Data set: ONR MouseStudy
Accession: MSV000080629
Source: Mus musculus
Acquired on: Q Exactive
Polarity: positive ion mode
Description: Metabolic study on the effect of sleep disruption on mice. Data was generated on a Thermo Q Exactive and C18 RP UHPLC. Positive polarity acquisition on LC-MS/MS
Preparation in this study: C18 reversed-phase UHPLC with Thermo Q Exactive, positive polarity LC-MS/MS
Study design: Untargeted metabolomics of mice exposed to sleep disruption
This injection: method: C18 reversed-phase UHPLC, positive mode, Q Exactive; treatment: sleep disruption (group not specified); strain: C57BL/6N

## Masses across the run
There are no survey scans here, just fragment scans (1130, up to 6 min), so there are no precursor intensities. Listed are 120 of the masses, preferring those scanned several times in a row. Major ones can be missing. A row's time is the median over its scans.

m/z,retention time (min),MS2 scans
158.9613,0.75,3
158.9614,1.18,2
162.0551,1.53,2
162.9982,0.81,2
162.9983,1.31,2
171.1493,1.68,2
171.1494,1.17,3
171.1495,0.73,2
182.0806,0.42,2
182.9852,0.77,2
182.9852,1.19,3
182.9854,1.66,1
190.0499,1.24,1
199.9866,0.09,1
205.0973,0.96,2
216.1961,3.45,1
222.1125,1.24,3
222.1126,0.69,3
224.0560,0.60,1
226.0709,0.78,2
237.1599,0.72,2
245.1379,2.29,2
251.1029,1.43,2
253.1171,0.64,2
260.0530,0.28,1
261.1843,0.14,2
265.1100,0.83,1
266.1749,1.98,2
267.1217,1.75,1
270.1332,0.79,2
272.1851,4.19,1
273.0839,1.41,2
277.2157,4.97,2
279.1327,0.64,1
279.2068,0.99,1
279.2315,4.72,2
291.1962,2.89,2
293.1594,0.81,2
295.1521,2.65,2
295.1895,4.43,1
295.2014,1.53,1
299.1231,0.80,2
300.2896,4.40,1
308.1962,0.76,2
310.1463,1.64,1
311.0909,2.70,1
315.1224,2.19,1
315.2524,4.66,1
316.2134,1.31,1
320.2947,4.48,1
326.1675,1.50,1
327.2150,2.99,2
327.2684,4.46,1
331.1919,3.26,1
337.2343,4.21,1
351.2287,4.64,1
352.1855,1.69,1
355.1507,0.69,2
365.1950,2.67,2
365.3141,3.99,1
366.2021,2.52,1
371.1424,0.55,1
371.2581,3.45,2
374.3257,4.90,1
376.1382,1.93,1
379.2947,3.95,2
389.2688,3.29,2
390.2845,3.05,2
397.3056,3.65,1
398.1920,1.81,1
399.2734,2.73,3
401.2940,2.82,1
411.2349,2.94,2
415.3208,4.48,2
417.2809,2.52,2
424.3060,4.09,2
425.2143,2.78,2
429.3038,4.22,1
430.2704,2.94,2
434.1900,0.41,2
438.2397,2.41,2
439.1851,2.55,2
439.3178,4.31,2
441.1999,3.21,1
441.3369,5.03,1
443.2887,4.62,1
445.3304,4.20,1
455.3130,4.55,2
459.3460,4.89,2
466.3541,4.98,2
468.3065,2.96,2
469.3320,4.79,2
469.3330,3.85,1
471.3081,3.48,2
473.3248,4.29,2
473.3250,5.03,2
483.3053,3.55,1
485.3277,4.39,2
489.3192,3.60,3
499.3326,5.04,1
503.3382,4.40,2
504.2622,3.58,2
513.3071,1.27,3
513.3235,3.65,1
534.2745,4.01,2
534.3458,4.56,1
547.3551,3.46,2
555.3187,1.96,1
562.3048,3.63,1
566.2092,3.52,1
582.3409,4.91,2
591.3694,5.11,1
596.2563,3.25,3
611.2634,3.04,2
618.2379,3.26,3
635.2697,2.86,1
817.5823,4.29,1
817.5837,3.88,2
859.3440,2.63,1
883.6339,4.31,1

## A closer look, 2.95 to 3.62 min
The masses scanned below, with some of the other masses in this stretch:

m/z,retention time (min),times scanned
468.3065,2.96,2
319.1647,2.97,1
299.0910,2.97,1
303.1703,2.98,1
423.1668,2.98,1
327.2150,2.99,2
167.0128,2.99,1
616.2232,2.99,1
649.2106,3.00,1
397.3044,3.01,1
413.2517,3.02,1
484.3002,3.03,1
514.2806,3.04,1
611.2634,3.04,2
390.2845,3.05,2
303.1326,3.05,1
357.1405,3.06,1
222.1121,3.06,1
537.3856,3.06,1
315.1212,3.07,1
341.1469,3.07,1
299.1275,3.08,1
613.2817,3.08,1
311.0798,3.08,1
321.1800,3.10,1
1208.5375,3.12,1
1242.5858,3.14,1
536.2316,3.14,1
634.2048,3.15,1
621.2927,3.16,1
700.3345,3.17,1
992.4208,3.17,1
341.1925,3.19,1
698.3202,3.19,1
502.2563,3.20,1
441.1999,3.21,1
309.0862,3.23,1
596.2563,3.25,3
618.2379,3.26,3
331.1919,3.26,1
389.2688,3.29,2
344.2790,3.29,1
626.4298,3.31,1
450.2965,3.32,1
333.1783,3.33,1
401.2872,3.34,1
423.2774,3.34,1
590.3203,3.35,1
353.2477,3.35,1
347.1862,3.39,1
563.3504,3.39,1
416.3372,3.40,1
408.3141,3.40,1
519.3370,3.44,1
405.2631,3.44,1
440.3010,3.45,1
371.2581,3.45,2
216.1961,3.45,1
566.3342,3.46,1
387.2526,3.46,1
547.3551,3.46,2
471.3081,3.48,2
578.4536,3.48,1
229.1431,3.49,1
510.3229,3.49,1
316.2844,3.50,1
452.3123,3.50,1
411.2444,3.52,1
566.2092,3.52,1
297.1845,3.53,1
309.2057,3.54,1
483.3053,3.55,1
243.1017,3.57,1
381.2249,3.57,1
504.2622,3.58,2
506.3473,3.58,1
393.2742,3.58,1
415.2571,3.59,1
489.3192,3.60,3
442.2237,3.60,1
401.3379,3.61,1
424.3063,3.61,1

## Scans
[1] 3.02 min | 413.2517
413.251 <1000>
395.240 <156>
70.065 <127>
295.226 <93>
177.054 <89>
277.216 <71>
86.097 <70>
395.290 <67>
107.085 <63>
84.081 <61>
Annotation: By mass alone: 107.085 C8H11+, 86.097 C5H12N+, 84.081 C5H10N+, 70.065 C4H8N+.

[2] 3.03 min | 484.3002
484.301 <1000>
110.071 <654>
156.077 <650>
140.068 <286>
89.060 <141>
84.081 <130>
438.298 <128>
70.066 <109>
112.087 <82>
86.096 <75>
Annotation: Likely formula C24H41N3O7 ([M+H]+, ion C24H42N3O7+). Class: Carboxylic acids and derivatives. A better scan would help confirm this.
Assigned peaks:
484.301 C24H42N3O7+ (precursor)
438.298 C23H40N3O5+ (loss of CH2O2)
156.077 C6H10N3O2+
112.087 C5H10N3+
110.071 C5H8N3+
86.096 C5H12N+
84.081 C5H10N+
70.066 C4H8N+

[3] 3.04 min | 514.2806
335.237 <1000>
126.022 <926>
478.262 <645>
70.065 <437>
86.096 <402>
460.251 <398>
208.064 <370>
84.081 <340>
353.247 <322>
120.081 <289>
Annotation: [M+H]+ of C26H43NO7S; best candidate, uncertain: 7-oxo-taurodeoxycholate, CC(CCC(=O)NCCS(=O)(=O)O)C1CCC2C3C(=O)CC4CC(O)CCC4(C)C3CC(O)C12C. Class: Steroids and steroid derivatives.
Candidates for C26H43NO7S [M+H]+, with the chance of each:
0.51 7-oxo-taurodeoxycholate, CC(CCC(=O)NCCS(=O)(=O)O)C1CCC2C3C(=O)CC4CC(O)CCC4(C)C3CC(O)C12C
0.49 none of these
Assigned peaks:
478.262 C26H40NO5S+ (loss of 2 H2O)
460.251 C26H38NO4S+ (loss of 3 H2O)
353.247 C24H33O2+
335.237 C24H31O+
208.064 C7H14NO4S+
126.022 C2H8NO3S+
120.081 C8H10N+
86.096 C5H12N+
84.081 C5H10N+
70.065 C4H8N+

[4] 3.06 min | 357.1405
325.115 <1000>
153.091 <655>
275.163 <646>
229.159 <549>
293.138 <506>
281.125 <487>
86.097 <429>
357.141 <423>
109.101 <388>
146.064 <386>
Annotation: Ion formula probably C17H22N2NaO5+. This ion alone may not settle the call.
Assigned peaks:
357.141 C17H22N2NaO5+ (precursor)
325.115 C16H18N2NaO4+ (loss of CH4O)
293.138 C16H21O5+ (loss of CHN2Na)
281.125 C15H18N2NaO2+ (loss of C2H4O3)
229.159 C16H21O+
153.091 C9H13O2+
109.101 C8H13+
86.097 C5H12N+

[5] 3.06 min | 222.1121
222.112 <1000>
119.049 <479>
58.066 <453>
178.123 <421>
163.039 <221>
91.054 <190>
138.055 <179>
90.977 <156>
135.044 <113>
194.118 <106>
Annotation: Ion formula probably C12H16NO3+.
Assigned peaks:
222.112 C12H16NO3+ (precursor)
194.118 C11H16NO2+ (loss of CO)
178.123 C11H16NO+ (loss of CO2)
163.039 C9H7O3+ (loss of C3H9N)
138.055 C7H8NO2+ (loss of C5H8O)
135.044 C8H7O2+ (loss of C4H9NO)
119.049 C8H7O+
91.054 C7H7+
58.066 C3H8N+

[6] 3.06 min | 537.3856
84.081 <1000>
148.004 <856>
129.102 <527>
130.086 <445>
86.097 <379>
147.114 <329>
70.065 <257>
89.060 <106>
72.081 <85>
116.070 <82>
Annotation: Likely formula C30H52N2O6 ([M+H]+, ion C30H53N2O6+). Class: Steroids and steroid derivatives.
Assigned peaks:
147.114 C6H15N2O2+
130.086 C6H12NO2+
129.102 C6H13N2O+
116.070 C5H10NO2+
86.097 C5H12N+
84.081 C5H10N+
72.081 C4H10N+
70.065 C4H8N+

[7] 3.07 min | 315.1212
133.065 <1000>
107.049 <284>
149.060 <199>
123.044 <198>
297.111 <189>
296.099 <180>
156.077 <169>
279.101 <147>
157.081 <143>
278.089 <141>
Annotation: Likely formula C18H18O5 ([M+H]+, ion C18H19O5+).
Candidates for C18H18O5 [M+H]+, with the chance of each:
0.18 5-Hydroxyenterolactone, O=C1OCC(Cc2cccc(O)c2)C1Cc1cc(O)cc(O)c1
0.06 6-Hydroxyenterolactone, O=C1OCC(Cc2cccc(O)c2)C1Cc1cc(O)ccc1O
0.06 4'-Hydroxyenterolactone, O=C1OCC(Cc2ccc(O)c(O)c2)C1Cc1cccc(O)c1
0.04 2-Hydroxyenterolactone, O=C1OCC(Cc2cccc(O)c2)C1Cc1cccc(O)c1O
0.03 4-Hydroxyenterolactone, O=C1OCC(Cc2cccc(O)c2)C1Cc1ccc(O)c(O)c1
0.63 none of these
Assigned peaks:
297.111 C18H17O4+ (loss of H2O)
279.101 C18H15O3+ (loss of 2 H2O)
149.060 C9H9O2+
133.065 C9H9O+
123.044 C7H7O2+
107.049 C7H7O+

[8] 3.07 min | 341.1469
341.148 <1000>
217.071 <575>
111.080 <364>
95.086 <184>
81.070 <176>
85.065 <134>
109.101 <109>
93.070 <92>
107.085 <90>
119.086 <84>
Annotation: Ion formula probably C19H21N2O4+. This ion alone may not settle the call.
Assigned peaks:
341.148 C19H21N2O4+ (precursor)
119.086 C9H11+
111.080 C7H11O+
109.101 C8H13+
107.085 C8H11+
95.086 C7H11+
93.070 C7H9+
85.065 C5H9O+
81.070 C6H9+

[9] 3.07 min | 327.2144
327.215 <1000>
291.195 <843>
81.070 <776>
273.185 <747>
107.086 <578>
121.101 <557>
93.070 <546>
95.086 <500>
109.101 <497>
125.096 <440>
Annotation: Mass differences fit 2 H2O to 291.195. By mass alone: 109.101 C8H13+, 107.086 C8H11+, 95.086 C7H11+, 93.070 C7H9+, 81.070 C6H9+.

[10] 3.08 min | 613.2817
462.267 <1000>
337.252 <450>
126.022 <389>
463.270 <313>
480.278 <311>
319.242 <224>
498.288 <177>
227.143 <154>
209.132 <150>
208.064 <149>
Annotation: [M+NH4]+ of C26H45NO10S2; a weak lead is 3-Sulfocholyltaurine, CC(CCC(=O)NCCS(=O)(=O)O)C1CCC2C3C(O)CC4CC(OS(=O)(=O)O)CCC4(C)C3CC(O)C12C or something close to it. Class: Steroids and steroid derivatives.
Candidates for C26H45NO10S2 [M+NH4]+, with the chance of each:
0.28 3-Sulfocholyltaurine, CC(CCC(=O)NCCS(=O)(=O)O)C1CCC2C3C(O)CC4CC(OS(=O)(=O)O)CCC4(C)C3CC(O)C12C
0.14 CC(CCC(=O)NCCS(=O)(=O)O)C1CCC2C3C(OS(=O)(=O)O)CC4CC(O)CCC4(C)C3CC(O)C12C
0.03 CC(CCC(=O)NCCS(=O)(=O)O)C1CCC2C3C(O)CC4CC(O)CCC4(C)C3CC(OS(=O)(=O)O)C12C (in silico)
0.55 none of these
Assigned peaks:
480.278 C22H42NO10+
462.267 C22H40NO9+
227.143 C16H19O+
208.064 C7H14NO4S+
126.022 C2H8NO3S+

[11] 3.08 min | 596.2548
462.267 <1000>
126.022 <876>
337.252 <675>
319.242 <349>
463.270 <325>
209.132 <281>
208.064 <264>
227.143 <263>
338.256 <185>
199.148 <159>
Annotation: [M+H]+ of C26H45NO10S2; a weak lead is 3-Sulfocholyltaurine, CC(CCC(=O)NCCS(=O)(=O)O)C1CCC2C3C(O)CC4CC(OS(=O)(=O)O)CCC4(C)C3CC(O)C12C or something close to it. Class: Steroids and steroid derivatives.
Candidates for C26H45NO10S2 [M+H]+, with the chance of each:
0.40 3-Sulfocholyltaurine, CC(CCC(=O)NCCS(=O)(=O)O)C1CCC2C3C(O)CC4CC(OS(=O)(=O)O)CCC4(C)C3CC(O)C12C
0.13 CC(CCC(=O)NCCS(=O)(=O)O)C1CCC2C3C(OS(=O)(=O)O)CC4CC(O)CCC4(C)C3CC(O)C12C
0.06 CC(CCC(=O)NCCS(=O)(=O)O)C1CCC2C3C(OS(=O)(=O)O)C(O)C4CC(O)CCC4(C)C3CCC12C
0.41 none of these
Assigned peaks:
462.267 C22H40NO9+
337.252 C24H33O+
319.242 C24H31+
227.143 C16H19O+
209.132 C16H17+
208.064 C7H14NO4S+
199.148 C15H19+
126.022 C2H8NO3S+

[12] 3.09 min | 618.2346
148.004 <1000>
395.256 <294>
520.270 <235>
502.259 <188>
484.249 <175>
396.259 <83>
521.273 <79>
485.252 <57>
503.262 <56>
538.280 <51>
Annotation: Elutes with scan 11, and together they fit one molecule, C26H45NO10S2, as [M+H]+ there and [M+Na]+ here. [M+Na]+ of C26H45NO10S2; a weak lead is 3-Sulfocholyltaurine, CC(CCC(=O)NCCS(=O)(=O)O)C1CCC2C3C(O)CC4CC(OS(=O)(=O)O)CCC4(C)C3CC(O)C12C or something close to it. Class: Steroids and steroid derivatives.
Candidates for C26H45NO10S2 [M+Na]+, with the chance of each:
0.14 3-Sulfocholyltaurine, CC(CCC(=O)NCCS(=O)(=O)O)C1CCC2C3C(O)CC4CC(OS(=O)(=O)O)CCC4(C)C3CC(O)C12C
0.09 CC(CCC(=O)NCCS(=O)(=O)O)C1CCC2C3C(OS(=O)(=O)O)CC4CC(O)CCC4(C)C3CC(O)C12C
0.07 CC(CCC(=O)NCCS(=O)(=O)O)C1CCC2C3C(OS(=O)(=O)O)C(O)C4CC(O)CCC4(C)C3CCC12C
0.70 none of these
Assigned peaks:
538.280 C26H45NNaO7S+ (loss of SO3)
520.270 C26H43NNaO6S+ (loss of H2O4S)

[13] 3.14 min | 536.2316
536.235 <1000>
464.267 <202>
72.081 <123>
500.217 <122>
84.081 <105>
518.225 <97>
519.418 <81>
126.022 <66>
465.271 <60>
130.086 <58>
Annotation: By mass alone: 84.081 C5H10N+, 72.081 C4H10N+.

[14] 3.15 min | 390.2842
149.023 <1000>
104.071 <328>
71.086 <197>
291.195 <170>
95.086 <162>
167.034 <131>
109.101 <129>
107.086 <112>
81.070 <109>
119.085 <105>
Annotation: Ion formula probably C20H40NO6+. A better scan would help confirm this.
Assigned peaks:
291.195 C18H27O3+
167.034 C8H7O4+
149.023 C8H5O3+
119.085 C9H11+
109.101 C8H13+
107.086 C8H11+
95.086 C7H11+
81.070 C6H9+
71.086 C5H11+

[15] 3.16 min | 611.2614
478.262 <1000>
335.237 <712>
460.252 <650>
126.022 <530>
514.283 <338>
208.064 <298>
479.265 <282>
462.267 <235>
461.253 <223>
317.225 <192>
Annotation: Likely formula C26H43NO10S2 ([M+NH4]+, ion C26H47N2O10S2+). Class: Steroids and steroid derivatives.
Assigned peaks:
514.283 C26H44NO7S+ (loss of H3NO3S)
462.267 C22H40NO9+
460.252 C22H38NO9+
208.064 C7H14NO4S+
126.022 C2H8NO3S+

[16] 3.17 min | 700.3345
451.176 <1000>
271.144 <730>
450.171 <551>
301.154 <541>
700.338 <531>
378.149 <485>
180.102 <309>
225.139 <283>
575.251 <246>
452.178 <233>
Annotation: Unknown.

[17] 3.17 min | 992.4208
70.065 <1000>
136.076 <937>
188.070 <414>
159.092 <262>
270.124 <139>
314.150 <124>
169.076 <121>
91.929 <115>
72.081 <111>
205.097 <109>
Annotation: Likely Legumenin, CC(C)C1NC(=O)C2NC(=O)C(Cc3ccc(O)cc3)NC(=O)C3CCCN3C(=O)C3CC(Oc4ccc(cc4)CC(NC1=O)C(=O)NC(C(C)O)C(=O)NC(C(=O)O)Cc1cn2c2ccccc12)C(=O)N3 or a close isomer (C50H57N9O13, [M+H]+).
Candidates for C50H57N9O13 [M+H]+, with the chance of each:
0.38 Legumenin, CC(C)C1NC(=O)C2NC(=O)C(Cc3ccc(O)cc3)NC(=O)C3CCCN3C(=O)C3CC(Oc4ccc(cc4)CC(NC1=O)C(=O)NC(C(C)O)C(=O)NC(C(=O)O)Cc1cn2c2ccccc12)C(=O)N3
0.62 none of these
Assigned peaks:
314.150 C17H20N3O3+
270.124 C15H16N3O2+
205.097 C11H13N2O2+
188.070 C11H10NO2+
169.076 C11H9N2+
159.092 C10H11N2+
136.076 C8H10NO+
72.081 C4H10N+
70.065 C4H8N+

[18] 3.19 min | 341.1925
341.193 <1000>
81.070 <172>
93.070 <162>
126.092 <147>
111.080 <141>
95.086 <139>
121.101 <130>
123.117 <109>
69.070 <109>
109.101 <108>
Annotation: Ranked ion formulas (unconfirmed): C13H29N2O8+, score 0.65. Top candidate: [M+H]+ of C13H28N2O8. If C13H29N2O8+: fragments: 126.092 C7H12NO+, 123.117 C9H15+, 111.080 C7H11O+, 109.101 C8H13+, 95.086 C7H11+, 93.070 C7H9+, 81.070 C6H9+, 69.070 C5H9+.

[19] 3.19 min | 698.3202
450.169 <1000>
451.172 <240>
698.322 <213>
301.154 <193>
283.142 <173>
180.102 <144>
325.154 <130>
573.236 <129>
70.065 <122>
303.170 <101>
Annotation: Likely formula C35H47N5O8S ([M+H]+, ion C35H48N5O8S+). Class: Tetrapyrroles and derivatives.
Assigned peaks:
698.322 C35H48N5O8S+ (precursor)
573.236 C28H37N4O7S+
303.170 C17H23N2O3+
180.102 C10H14NO2+
70.065 C4H8N+

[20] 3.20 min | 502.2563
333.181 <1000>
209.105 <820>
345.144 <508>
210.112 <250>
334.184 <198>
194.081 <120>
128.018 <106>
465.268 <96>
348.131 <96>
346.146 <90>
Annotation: No confident match or formula.

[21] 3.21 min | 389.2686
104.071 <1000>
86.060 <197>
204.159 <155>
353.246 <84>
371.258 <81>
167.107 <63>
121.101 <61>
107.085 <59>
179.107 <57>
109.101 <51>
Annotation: Ion formula C24H37O4+; adduct and structure open. A better scan would help confirm this. Much of the strong signal is not assigned to this ion.

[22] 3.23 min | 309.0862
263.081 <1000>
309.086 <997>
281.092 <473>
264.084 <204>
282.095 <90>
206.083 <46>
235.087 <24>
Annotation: [M+H]+ of C17H12N2O4, probably Flazin, O=C(O)c1cc2c([nH]c3ccccc32)c(-c2ccc(CO)o2)n1.
Candidates for C17H12N2O4 [M+H]+, with the chance of each:
0.75 Flazin, O=C(O)c1cc2c([nH]c3ccccc32)c(-c2ccc(CO)o2)n1
0.25 none of these
Assigned peaks:
309.086 C17H13N2O4+ (precursor)
281.092 C16H13N2O3+ (loss of CO)
263.081 C16H11N2O2+ (loss of CH2O2)

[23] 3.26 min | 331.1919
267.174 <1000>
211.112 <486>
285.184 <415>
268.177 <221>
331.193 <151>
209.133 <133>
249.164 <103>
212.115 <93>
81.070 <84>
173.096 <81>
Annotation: [M+H]+ of C20H26O4; a weak lead is 15-Hydroxy-7-oxodehydroabietic acid, CC(C)(O)c1ccc2c(c1)C(=O)CC1C(C)(C(=O)O)CCCC21C or something close to it. Class: Prenol lipids.
Candidates for C20H26O4 [M+H]+, with the chance of each:
0.24 15-Hydroxy-7-oxodehydroabietic acid, CC(C)(O)c1ccc2c(c1)C(=O)CC1C(C)(C(=O)O)CCCC21C
0.12 C=C(CO)c1ccc2c(c1)C(O)CC1C(C)(C(=O)O)CCCC21C
0.64 none of these
Assigned peaks:
331.193 C20H27O4+ (precursor)
285.184 C19H25O2+ (loss of CH2O2)
267.174 C19H23O+ (loss of CH2O2 + H2O)
249.164 C19H21+
211.112 C15H15O+
209.133 C16H17+
173.096 C12H13O+
81.070 C6H9+

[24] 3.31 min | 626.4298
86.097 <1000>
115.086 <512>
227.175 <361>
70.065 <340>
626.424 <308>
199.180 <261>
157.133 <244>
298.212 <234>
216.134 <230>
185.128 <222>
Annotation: By mass alone: 115.086 C5H11N2O+, 86.097 C5H12N+, 70.065 C4H8N+.

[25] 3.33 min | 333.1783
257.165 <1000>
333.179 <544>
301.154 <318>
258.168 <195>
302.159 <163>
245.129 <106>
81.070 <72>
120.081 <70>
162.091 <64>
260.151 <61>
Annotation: Likely formula C18H24N2O4 ([M+H]+, ion C18H25N2O4+). A better scan would help confirm this.
Assigned peaks:
333.179 C18H25N2O4+ (precursor)
301.154 C17H21N2O3+ (loss of CH4O)
257.165 C16H21N2O+ (loss of C2H4O3)
245.129 C14H17N2O2+ (loss of C4H8O2)
162.091 C10H12NO+
120.081 C8H10N+
81.070 C6H9+

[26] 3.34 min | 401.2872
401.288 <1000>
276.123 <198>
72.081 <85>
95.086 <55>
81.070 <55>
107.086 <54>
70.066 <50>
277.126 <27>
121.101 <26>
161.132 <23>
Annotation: By mass alone: 161.132 C12H17+, 107.086 C8H11+, 95.086 C7H11+, 81.070 C6H9+, 72.081 C4H10N+, 70.066 C4H8N+.

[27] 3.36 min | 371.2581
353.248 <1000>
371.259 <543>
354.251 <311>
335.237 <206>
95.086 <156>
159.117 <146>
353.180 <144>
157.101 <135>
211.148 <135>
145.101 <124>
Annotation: Likely formula C24H38O5 ([M+H-2H2O]+, ion C24H35O3+). Class: Steroids and steroid derivatives.
Candidates for C24H38O5 [M+H-2H2O]+, with the chance of each:
0.12 CC(CCC(=O)O)C1CCC2C3C(=CC(O)C12C)C1(C)CCC(O)CC1CC3O
0.10 CC(CCC(=O)O)C1CCC2C3C(=O)C(O)C4CC(O)CCC4(C)C3CCC12C
0.03 CC(CCC(=O)O)C1CCC2C3C(O)C=C4CC(O)CCC4(C)C3C(O)CC12C
0.75 none of these
Assigned peaks:
371.259 C24H35O3+ (precursor)
353.248 C24H33O2+ (loss of H2O)
335.237 C24H31O+ (loss of 2 H2O)
211.148 C16H19+
159.117 C12H15+
157.101 C12H13+
145.101 C11H13+
95.086 C7H11+

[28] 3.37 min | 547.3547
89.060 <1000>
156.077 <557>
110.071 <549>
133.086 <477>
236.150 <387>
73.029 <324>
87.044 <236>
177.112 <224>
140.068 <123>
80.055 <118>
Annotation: By mass alone: 89.060 C4H9O2+, 87.044 C4H7O2+, 73.029 C3H5O2+.

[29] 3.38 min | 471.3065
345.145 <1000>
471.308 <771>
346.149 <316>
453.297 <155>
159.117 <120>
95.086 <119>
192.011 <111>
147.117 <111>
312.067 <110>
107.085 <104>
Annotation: Ion formula probably C27H44NaO5+. This ion alone may not settle the call. Much of the strong signal is not assigned to this ion.

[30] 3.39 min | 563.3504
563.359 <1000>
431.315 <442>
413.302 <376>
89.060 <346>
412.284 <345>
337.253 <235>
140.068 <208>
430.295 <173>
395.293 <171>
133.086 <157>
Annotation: By mass alone: 89.060 C4H9O2+.

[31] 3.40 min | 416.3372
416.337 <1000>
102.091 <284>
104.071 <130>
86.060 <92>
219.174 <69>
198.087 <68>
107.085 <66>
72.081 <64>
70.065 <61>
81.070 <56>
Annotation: Ion formula probably C23H46NO5+. The call may need more than this one scan.
Assigned peaks:
416.337 C23H46NO5+ (precursor)
219.174 C15H23O+
107.085 C8H11+
81.070 C6H9+

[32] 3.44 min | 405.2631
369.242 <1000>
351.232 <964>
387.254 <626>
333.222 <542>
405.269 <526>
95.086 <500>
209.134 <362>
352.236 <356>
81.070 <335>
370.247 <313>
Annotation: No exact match. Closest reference: a known compound, CC(CCC(=O)O)C1CCC2C3C(=O)C(O)C4CC(O)CCC4(C)C3CCC12C ([M+H]+ 407.2792), shifted by -2.0157 (-H2). 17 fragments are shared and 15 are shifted. So [M+H]+ of C24H36O5. Treat the relationship as a lead only.
Assigned peaks:
387.254 C24H35O4+ (loss of H2O)
369.242 C24H33O3+ (loss of 2 H2O)
351.232 C24H31O2+ (loss of 3 H2O)
333.222 C24H29O+
209.134 C16H17+
95.086 C7H11+
81.070 C6H9+

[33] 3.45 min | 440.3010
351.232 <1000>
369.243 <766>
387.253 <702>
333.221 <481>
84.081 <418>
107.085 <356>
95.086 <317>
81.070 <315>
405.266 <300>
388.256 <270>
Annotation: Ion formula C24H42NO6+; adduct and structure open. Class: Steroids and steroid derivatives.
Assigned peaks:
405.266 C24H37O5+ (loss of H2O + NH3)
387.253 C24H35O4+ (loss of 2 H2O + NH3)
369.243 C24H33O3+
351.232 C24H31O2+
107.085 C8H11+
95.086 C7H11+
81.070 C6H9+

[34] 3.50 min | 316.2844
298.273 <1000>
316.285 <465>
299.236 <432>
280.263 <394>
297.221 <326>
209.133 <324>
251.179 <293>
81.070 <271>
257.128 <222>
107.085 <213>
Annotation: Ion formula C18H38NO3+; adduct and structure open.
Assigned peaks:
316.285 C18H38NO3+ (precursor)
298.273 C18H36NO2+ (loss of H2O)
280.263 C18H34NO+ (loss of 2 H2O)
107.085 C8H11+
81.070 C6H9+

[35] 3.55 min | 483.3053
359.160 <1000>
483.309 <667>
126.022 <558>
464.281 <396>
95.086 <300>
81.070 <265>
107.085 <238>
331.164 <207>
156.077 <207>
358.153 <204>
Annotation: Ion formula probably C23H48O8P+. The call may need more than this one scan.
Assigned peaks:
483.309 C23H48O8P+ (precursor)
107.085 C8H11+
95.086 C7H11+
81.070 C6H9+

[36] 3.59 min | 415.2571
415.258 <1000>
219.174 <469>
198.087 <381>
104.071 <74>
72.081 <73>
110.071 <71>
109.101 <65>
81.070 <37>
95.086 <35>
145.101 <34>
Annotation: Ion formula probably C22H36N2NaO4+. This ion alone may not settle the call.
Assigned peaks:
415.258 C22H36N2NaO4+ (precursor)
219.174 C15H23O+
145.101 C11H13+
109.101 C8H13+
104.071 C4H10NO2+
95.086 C7H11+
81.070 C6H9+
72.081 C4H10N+

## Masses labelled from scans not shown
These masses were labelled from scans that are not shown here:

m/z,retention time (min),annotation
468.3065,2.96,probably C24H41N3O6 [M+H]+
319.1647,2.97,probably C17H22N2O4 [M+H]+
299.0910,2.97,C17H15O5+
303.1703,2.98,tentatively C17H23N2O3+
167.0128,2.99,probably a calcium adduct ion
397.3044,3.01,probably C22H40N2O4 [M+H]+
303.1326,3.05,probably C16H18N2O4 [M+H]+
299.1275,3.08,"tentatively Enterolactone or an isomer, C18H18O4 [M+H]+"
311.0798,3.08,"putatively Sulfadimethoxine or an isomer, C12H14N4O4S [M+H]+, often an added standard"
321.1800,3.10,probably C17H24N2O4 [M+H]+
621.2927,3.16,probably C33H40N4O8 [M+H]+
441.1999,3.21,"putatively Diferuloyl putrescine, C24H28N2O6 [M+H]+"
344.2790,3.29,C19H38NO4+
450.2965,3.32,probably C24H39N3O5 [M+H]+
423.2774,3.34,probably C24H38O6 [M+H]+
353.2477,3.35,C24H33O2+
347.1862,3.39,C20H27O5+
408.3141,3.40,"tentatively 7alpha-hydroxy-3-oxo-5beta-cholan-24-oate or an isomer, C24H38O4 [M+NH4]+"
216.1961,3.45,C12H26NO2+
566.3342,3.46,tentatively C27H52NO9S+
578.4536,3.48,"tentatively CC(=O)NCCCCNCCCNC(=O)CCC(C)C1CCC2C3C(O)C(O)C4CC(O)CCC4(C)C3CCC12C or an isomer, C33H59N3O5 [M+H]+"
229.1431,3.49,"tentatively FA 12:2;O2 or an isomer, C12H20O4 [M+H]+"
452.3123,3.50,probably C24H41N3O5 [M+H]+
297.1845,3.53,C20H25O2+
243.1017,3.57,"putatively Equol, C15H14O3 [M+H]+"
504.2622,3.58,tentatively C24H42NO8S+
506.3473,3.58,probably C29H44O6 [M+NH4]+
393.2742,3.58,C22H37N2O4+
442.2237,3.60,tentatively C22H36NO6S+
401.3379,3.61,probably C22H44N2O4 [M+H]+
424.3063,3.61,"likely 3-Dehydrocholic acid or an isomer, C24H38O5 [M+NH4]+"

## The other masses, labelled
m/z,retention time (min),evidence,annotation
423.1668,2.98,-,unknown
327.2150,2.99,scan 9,unknown
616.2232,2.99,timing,probably [M+Na]+ of the molecule that gives 611.2634 (C26H43NO10S2)
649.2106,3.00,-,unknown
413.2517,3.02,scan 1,unknown
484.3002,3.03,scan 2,probably C24H41N3O7 [M+H]+
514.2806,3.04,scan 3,"tentatively 7-oxo-taurodeoxycholate, C26H43NO7S [M+H]+"
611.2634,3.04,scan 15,probably C26H43NO10S2 [M+NH4]+
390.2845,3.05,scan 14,tentatively C20H40NO6+
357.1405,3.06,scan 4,tentatively C17H22N2NaO5+
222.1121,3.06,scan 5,tentatively C12H16NO3+
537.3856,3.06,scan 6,probably C30H52N2O6 [M+H]+
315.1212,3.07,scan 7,probably C18H18O5 [M+H]+
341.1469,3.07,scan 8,tentatively C19H21N2O4+
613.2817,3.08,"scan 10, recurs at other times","tentatively 3-Sulfocholyltaurine or an isomer, C26H45NO10S2 [M+NH4]+ (perhaps background, or a peak's tail)"
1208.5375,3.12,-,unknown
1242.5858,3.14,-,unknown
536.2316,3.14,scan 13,unknown
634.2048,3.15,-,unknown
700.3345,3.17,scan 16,unknown
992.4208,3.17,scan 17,"likely Legumenin or an isomer, C50H57N9O13 [M+H]+"
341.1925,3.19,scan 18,unknown
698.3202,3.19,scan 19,probably C35H47N5O8S [M+H]+
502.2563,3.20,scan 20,unknown
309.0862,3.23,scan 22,"likely Flazin, C17H12N2O4 [M+H]+"
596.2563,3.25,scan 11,"tentatively 3-Sulfocholyltaurine or an isomer, C26H45NO10S2 [M+H]+"
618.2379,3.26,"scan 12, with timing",probably [M+Na]+ of the molecule that gives 596.2563 (tentatively 3-Sulfocholyltaurine or an isomer)
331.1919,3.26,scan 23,"tentatively 15-Hydroxy-7-oxodehydroabietic acid or an isomer, C20H26O4 [M+H]+"
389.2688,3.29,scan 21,probably C24H37O4+ (the spectrum may be mixed)
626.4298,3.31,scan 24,unknown
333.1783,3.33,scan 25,probably C18H24N2O4 [M+H]+
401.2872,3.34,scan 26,unknown
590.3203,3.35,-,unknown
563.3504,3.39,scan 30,unknown
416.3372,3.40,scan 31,tentatively C23H46NO5+
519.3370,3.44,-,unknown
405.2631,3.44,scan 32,probably C24H36O5 [M+H]+
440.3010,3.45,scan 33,C24H42NO6+
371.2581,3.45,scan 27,probably C24H38O5 [M+H-2H2O]+
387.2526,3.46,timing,probably [M+H-H2O]+ of the molecule that gives 405.2631 (C24H36O5)
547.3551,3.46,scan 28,unknown
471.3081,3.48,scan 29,tentatively C27H44NaO5+ (the spectrum may be mixed)
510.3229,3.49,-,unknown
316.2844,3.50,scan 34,C18H38NO3+
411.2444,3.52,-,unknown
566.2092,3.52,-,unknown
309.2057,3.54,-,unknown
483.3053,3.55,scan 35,tentatively C23H48O8P+
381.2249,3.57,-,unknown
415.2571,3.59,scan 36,tentatively C22H36N2NaO4+
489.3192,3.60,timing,probably [M+H]+ of the molecule that gives 506.3473 (C29H44O6)

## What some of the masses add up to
- At 3.04 min, 2 masses probably come from one molecule, C26H43NO10S2: 611.2634 [M+NH4]+ and 616.2232 [M+Na]+.
- At 3.25 min, 2 masses probably come from one molecule, tentatively 3-Sulfocholyltaurine or an isomer (C26H45NO10S2): 596.2563 [M+H]+ and 618.2379 [M+Na]+.
- At 3.44 min, 2 masses probably come from one molecule, C24H36O5: 405.2631 [M+H]+ and 387.2526 [M+H-H2O]+.
- At 3.58 min, 2 masses probably come from one molecule, C29H44O6: 506.3473 [M+NH4]+ and 489.3192 [M+H]+.